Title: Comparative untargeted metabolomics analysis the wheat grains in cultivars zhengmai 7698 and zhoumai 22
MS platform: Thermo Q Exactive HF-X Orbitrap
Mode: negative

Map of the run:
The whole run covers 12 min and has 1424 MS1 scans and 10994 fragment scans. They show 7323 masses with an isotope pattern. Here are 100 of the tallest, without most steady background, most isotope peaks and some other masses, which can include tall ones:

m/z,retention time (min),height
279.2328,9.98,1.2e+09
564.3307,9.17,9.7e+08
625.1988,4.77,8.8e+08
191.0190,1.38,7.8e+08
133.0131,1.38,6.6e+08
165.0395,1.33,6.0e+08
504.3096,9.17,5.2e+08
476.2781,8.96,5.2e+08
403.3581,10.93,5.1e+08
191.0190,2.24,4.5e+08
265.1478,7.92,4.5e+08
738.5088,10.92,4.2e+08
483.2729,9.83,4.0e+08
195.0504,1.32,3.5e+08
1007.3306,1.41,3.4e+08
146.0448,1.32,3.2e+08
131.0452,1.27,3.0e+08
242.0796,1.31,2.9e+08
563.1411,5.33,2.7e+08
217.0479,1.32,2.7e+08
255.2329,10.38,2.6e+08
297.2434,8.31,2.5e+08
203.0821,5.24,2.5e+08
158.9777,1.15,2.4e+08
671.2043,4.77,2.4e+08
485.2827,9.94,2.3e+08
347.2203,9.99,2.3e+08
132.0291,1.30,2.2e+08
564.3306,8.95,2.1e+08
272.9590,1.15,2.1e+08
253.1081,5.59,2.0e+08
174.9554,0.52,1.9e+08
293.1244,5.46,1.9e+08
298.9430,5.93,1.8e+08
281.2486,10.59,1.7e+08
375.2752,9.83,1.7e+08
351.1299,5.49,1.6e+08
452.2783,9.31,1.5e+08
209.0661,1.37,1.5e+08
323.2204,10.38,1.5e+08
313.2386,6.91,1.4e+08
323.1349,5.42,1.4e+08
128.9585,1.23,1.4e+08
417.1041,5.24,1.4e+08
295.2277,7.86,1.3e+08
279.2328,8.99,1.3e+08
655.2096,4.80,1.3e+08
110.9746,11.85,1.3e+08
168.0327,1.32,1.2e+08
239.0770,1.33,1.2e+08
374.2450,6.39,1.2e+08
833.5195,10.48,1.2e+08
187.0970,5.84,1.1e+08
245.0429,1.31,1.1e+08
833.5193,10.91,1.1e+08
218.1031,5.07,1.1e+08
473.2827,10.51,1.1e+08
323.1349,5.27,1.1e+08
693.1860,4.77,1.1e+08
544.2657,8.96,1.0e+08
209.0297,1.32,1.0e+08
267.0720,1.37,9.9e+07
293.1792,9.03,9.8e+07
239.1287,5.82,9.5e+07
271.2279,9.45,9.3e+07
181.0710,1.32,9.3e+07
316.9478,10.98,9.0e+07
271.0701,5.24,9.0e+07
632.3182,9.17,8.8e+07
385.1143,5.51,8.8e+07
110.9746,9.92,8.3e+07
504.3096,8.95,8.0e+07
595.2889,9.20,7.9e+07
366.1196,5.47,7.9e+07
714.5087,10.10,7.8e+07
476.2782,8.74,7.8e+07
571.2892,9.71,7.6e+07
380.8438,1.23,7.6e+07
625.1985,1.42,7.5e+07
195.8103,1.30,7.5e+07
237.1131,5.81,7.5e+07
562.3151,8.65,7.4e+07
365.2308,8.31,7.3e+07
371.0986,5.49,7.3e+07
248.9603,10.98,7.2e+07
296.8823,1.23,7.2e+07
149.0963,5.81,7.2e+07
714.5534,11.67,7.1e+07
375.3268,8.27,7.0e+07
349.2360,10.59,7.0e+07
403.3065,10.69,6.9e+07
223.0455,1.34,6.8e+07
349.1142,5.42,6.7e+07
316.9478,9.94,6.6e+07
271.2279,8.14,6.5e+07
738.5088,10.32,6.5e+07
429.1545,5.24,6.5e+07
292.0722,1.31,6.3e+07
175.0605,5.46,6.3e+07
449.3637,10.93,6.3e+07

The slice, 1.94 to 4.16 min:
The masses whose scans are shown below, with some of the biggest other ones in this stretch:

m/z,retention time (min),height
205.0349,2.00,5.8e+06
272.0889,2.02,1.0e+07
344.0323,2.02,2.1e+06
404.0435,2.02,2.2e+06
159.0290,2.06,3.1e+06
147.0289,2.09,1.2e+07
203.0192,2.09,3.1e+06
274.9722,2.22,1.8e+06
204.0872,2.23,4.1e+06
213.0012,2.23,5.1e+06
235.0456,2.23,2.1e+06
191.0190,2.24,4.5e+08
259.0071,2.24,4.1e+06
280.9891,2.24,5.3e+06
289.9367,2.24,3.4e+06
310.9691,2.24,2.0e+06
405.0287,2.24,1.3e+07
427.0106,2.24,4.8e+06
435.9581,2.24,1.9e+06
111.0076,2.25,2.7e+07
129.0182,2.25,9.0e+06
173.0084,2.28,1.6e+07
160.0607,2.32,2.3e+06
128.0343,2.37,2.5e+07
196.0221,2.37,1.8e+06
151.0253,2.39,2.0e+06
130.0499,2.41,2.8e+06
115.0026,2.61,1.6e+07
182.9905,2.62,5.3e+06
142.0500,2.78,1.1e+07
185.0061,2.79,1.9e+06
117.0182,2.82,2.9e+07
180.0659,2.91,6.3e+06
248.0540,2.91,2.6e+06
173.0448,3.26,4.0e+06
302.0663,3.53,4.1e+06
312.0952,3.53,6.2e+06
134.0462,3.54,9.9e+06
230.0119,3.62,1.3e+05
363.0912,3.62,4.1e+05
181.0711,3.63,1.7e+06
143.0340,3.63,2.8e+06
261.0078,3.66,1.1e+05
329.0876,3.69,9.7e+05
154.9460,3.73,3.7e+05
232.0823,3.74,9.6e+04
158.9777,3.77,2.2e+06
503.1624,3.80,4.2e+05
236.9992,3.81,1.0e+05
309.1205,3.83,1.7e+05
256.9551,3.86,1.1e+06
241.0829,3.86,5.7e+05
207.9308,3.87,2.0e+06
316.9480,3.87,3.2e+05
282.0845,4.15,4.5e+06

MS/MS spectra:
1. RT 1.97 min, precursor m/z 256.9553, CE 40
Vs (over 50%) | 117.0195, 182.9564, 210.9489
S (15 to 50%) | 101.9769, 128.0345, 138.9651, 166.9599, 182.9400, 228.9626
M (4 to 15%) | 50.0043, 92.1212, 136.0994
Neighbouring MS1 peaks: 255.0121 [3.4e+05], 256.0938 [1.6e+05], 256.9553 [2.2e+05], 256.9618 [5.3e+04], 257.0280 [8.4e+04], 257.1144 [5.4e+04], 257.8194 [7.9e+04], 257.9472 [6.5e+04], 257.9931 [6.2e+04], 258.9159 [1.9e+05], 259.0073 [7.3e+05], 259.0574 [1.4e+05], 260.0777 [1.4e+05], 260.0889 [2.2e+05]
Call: Likely inorganic or metal-containing ion.

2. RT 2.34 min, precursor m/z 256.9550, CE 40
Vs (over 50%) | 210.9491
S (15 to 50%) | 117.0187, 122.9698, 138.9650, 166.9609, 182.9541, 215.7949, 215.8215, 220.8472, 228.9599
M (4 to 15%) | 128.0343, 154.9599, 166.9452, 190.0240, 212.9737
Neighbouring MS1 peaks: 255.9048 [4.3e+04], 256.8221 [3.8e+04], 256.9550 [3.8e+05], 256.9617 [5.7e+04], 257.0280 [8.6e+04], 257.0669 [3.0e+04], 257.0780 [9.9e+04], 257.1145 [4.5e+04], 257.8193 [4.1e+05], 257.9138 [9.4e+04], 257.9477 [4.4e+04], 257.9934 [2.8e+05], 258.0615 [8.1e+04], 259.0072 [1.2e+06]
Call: Likely inorganic or metal-containing ion.

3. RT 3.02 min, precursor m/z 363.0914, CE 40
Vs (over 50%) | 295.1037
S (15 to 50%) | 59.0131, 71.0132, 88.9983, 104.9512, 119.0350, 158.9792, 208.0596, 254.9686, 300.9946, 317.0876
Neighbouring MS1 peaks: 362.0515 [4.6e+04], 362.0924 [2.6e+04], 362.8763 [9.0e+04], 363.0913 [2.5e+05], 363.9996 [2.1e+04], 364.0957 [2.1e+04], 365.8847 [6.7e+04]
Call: Tentative composition C12H20NaO11-. Another ion of the same compound would help confirm this.

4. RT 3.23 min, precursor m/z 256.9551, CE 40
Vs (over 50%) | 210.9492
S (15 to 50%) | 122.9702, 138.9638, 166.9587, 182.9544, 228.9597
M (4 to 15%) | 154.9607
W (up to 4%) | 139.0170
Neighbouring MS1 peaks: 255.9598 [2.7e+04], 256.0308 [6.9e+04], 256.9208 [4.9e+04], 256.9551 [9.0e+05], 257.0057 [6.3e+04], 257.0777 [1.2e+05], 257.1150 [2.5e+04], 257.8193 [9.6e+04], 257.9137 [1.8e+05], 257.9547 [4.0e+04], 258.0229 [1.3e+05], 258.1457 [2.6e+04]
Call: Likely inorganic or metal-containing ion.

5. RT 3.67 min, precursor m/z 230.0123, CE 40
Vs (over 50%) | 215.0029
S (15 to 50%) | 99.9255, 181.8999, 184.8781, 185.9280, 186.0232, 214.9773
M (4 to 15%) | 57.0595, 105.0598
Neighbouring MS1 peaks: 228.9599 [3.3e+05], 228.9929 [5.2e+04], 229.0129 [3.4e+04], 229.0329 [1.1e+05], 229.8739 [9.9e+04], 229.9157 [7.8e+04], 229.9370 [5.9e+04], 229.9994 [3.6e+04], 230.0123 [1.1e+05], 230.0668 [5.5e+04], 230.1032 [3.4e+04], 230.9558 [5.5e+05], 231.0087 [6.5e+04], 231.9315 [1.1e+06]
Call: Likely inorganic or metal-containing ion. A better scan would help confirm this. The spectrum may be mixed.

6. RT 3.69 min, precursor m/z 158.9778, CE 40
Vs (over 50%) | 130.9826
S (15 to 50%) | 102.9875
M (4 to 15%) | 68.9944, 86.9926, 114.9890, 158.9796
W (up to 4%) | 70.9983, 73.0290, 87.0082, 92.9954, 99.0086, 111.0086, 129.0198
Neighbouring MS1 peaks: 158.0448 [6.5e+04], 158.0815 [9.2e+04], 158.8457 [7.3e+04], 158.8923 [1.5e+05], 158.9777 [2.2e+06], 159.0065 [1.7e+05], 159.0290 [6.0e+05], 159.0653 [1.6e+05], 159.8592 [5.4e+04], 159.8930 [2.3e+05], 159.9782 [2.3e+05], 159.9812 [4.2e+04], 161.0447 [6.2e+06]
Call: Likely magnesium adduct ion: MgC3H3O6-.

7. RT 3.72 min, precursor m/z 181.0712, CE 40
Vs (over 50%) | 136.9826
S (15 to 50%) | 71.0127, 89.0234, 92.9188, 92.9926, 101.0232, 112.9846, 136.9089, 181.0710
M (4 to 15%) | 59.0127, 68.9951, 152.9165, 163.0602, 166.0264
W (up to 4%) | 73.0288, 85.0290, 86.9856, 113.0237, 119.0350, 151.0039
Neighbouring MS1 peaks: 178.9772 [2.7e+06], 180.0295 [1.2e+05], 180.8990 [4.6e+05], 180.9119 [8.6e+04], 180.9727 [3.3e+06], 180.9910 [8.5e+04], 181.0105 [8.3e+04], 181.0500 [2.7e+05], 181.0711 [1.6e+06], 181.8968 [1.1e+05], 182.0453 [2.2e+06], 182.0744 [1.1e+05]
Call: The ion is C6H13O6-. A better scan would help confirm this. Much of the strong signal is not assigned to this ion. The spectrum may be mixed.

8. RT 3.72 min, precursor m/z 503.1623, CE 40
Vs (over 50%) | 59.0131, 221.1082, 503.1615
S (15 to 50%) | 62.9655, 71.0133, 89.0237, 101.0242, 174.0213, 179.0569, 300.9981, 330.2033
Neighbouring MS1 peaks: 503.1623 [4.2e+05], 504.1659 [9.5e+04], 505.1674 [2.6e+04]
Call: Neutral losses: C12H20O10 to 179.0569. No confident formula. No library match.

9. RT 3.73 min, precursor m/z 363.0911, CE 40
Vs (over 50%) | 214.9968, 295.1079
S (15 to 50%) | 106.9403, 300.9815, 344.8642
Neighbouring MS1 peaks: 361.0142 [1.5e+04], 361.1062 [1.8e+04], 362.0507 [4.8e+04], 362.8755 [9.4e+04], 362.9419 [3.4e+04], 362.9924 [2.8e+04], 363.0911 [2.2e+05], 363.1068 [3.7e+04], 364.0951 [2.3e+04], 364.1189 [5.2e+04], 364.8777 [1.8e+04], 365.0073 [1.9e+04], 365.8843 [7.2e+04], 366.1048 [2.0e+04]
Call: Tentative composition C12H20NaO11-. Another ion of the same compound would help confirm this. Much of the strong signal is not assigned to this ion.

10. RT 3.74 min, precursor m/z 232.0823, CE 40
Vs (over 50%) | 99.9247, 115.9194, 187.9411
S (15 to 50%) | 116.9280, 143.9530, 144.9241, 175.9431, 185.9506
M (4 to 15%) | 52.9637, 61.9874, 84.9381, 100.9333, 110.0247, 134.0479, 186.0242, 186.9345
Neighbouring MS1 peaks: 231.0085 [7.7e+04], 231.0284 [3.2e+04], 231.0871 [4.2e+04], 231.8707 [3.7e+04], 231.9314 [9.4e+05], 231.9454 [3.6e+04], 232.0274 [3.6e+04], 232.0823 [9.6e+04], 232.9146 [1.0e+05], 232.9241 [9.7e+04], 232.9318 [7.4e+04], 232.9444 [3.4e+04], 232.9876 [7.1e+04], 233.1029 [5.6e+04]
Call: Likely inorganic or metal-containing ion. The spectrum may be mixed.

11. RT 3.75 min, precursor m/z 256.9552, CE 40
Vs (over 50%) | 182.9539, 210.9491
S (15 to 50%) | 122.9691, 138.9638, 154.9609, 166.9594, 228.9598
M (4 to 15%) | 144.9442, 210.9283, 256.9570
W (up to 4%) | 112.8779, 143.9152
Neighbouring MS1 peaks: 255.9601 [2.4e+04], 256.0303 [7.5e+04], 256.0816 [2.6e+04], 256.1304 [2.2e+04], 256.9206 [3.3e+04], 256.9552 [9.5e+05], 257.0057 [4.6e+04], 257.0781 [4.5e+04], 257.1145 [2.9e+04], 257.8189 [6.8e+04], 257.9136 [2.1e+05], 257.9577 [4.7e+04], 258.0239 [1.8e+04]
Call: Likely inorganic or metal-containing ion.

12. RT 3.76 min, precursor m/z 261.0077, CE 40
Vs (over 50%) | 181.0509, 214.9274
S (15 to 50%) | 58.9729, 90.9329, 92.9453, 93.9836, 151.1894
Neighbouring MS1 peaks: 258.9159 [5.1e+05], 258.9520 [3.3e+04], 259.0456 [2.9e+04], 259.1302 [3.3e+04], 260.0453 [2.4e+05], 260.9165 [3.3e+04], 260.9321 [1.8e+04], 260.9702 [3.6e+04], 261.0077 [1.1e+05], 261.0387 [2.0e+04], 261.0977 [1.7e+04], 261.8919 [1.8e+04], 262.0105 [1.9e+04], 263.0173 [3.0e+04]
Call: Likely inorganic or metal-containing ion. The spectrum may be mixed.

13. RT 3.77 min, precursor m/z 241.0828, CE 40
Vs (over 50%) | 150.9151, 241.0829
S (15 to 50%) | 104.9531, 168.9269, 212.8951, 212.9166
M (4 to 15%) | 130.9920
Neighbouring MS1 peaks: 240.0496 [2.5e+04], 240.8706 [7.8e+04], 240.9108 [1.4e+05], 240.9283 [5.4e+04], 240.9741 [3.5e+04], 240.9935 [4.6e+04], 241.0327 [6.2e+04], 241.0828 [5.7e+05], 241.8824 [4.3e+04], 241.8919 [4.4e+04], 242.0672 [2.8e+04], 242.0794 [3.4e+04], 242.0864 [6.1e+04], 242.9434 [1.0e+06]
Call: Likely inorganic or metal-containing ion.

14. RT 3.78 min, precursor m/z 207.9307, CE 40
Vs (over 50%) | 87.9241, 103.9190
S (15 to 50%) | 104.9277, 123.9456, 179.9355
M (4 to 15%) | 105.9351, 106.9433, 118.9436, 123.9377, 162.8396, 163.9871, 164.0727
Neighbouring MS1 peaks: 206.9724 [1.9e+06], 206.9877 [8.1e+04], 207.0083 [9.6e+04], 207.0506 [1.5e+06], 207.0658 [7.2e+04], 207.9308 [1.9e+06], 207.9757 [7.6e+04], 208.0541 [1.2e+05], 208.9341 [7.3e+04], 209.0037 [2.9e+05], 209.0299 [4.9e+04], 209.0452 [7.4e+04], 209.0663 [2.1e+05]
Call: Likely inorganic or metal-containing ion.

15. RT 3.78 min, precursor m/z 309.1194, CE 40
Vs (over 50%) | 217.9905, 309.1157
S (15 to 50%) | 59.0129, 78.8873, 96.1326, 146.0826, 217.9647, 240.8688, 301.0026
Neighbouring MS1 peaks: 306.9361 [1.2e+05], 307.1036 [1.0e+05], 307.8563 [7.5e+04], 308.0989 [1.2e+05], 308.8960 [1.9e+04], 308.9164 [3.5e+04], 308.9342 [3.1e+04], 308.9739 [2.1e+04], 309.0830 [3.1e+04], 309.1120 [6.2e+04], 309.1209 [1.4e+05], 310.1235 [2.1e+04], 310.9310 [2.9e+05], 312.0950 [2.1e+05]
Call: Tentative composition C12H21O9-. A better scan would help confirm this. Much of the strong signal is not assigned to this ion. The spectrum may be mixed.

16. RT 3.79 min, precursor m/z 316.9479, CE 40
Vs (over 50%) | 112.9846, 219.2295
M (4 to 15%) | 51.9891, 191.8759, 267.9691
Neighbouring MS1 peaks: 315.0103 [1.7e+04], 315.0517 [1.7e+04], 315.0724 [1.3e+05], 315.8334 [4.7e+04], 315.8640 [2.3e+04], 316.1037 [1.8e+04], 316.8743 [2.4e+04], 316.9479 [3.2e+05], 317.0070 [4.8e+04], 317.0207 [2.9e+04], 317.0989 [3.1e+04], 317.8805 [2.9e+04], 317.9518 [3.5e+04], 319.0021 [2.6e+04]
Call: Likely inorganic or metal-containing ion.

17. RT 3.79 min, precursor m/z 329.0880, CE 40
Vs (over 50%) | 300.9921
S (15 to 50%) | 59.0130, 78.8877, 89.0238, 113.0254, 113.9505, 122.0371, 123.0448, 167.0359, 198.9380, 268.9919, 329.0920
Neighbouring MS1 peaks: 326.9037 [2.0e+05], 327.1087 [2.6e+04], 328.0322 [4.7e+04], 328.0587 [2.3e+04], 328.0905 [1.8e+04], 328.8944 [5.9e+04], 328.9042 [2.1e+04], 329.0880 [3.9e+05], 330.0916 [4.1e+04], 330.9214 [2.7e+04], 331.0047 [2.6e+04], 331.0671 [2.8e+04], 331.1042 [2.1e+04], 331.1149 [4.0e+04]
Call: The ion is C14H17O9-. A better scan would help confirm this.

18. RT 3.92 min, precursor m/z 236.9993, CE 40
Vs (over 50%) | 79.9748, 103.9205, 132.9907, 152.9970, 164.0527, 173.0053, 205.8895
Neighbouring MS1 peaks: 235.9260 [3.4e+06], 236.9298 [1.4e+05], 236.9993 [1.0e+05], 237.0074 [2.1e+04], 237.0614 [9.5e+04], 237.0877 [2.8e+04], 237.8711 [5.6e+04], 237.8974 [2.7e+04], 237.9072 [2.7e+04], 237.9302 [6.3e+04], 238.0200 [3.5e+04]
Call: Tentative composition C6H3F6O3-. The spectrum may be mixed.

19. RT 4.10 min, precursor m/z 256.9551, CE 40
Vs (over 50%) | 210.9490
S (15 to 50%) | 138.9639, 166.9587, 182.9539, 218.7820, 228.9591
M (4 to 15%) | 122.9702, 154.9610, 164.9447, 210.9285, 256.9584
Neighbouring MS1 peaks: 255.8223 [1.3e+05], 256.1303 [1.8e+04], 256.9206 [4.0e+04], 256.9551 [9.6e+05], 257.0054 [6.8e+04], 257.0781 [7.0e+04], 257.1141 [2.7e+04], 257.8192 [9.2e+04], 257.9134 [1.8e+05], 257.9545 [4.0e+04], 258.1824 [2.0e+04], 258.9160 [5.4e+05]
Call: Likely inorganic or metal-containing ion.

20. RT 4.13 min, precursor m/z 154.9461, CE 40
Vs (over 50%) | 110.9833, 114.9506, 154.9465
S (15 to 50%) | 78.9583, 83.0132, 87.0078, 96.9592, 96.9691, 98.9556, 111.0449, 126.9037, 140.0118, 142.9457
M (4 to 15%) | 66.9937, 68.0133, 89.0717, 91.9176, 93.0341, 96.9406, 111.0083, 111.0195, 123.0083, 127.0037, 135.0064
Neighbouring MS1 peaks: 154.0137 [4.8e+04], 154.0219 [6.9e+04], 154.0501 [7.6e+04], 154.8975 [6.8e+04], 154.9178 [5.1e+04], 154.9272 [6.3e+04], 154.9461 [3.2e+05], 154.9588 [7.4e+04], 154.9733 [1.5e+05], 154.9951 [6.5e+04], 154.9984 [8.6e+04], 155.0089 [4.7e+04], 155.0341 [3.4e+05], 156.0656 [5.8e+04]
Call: No confident formula. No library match. The spectrum may be mixed.

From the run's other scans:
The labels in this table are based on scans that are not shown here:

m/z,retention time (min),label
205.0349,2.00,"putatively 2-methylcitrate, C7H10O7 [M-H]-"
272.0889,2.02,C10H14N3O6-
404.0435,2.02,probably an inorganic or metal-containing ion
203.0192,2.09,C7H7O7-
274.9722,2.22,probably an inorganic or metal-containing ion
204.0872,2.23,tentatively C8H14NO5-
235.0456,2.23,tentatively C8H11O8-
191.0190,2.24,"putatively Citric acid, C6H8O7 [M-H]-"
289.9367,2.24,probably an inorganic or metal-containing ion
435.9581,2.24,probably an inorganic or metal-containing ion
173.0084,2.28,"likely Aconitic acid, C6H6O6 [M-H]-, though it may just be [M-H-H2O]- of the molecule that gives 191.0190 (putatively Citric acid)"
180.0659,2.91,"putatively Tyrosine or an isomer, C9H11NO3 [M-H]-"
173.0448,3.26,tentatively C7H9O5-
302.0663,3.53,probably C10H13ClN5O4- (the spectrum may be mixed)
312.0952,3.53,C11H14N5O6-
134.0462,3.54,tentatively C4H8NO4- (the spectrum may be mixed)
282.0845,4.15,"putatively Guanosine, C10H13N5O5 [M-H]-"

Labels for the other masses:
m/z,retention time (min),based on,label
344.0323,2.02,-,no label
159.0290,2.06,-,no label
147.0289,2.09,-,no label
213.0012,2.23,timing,probably [M+Na-2H]- of the molecule that gives 191.0190 (putatively Citric acid)
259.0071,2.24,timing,probably [M-H+HCOONa]- of the molecule that gives 191.0190 (putatively Citric acid)
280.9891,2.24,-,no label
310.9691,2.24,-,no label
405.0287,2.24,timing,probably [2M+Na-2H]- of the molecule that gives 191.0190 (putatively Citric acid)
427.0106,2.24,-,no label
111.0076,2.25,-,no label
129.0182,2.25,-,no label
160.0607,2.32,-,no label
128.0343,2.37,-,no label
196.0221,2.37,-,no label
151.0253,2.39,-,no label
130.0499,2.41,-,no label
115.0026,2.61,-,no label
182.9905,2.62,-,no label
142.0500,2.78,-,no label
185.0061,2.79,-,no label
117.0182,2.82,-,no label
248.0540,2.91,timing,probably [M-H+HCOONa]- of the molecule that gives 180.0659 (putatively Tyrosine or an isomer)
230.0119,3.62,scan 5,probably an inorganic or metal-containing ion
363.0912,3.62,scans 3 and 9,tentatively C12H20NaO11-
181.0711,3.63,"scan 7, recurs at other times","probably C6H13O6- (the spectrum may be mixed) (perhaps background, or a peak's tail)"
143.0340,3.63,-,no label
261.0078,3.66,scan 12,probably an inorganic or metal-containing ion
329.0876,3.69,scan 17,probably C14H17O9-
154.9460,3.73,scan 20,no label
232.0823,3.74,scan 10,probably an inorganic or metal-containing ion
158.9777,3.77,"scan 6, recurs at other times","probably a magnesium adduct ion (perhaps background, or a peak's tail)"
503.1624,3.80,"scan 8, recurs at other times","no label (perhaps background, or a peak's tail)"
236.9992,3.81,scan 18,tentatively C6H3F6O3- (the spectrum may be mixed)
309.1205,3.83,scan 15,tentatively C12H21O9- (the spectrum may be mixed)
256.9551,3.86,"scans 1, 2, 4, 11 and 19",probably an inorganic or metal-containing ion
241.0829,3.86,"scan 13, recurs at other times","probably an inorganic or metal-containing ion (perhaps background, or a peak's tail)"
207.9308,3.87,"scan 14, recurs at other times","probably an inorganic or metal-containing ion (perhaps background, or a peak's tail)"
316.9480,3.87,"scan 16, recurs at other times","probably an inorganic or metal-containing ion (perhaps background, or a peak's tail)"

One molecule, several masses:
- At 2.24 min, 4 masses probably come from one molecule, putatively Citric acid (C6H8O7): 191.0190 [M-H]-, 213.0012 [M+Na-2H]-, 259.0071 [M-H+HCOONa]- and 405.0287 [2M+Na-2H]-.
- At 2.91 min, 2 masses probably come from one molecule, putatively Tyrosine or an isomer (C9H11NO3): 180.0659 [M-H]- and 248.0540 [M-H+HCOONa]-.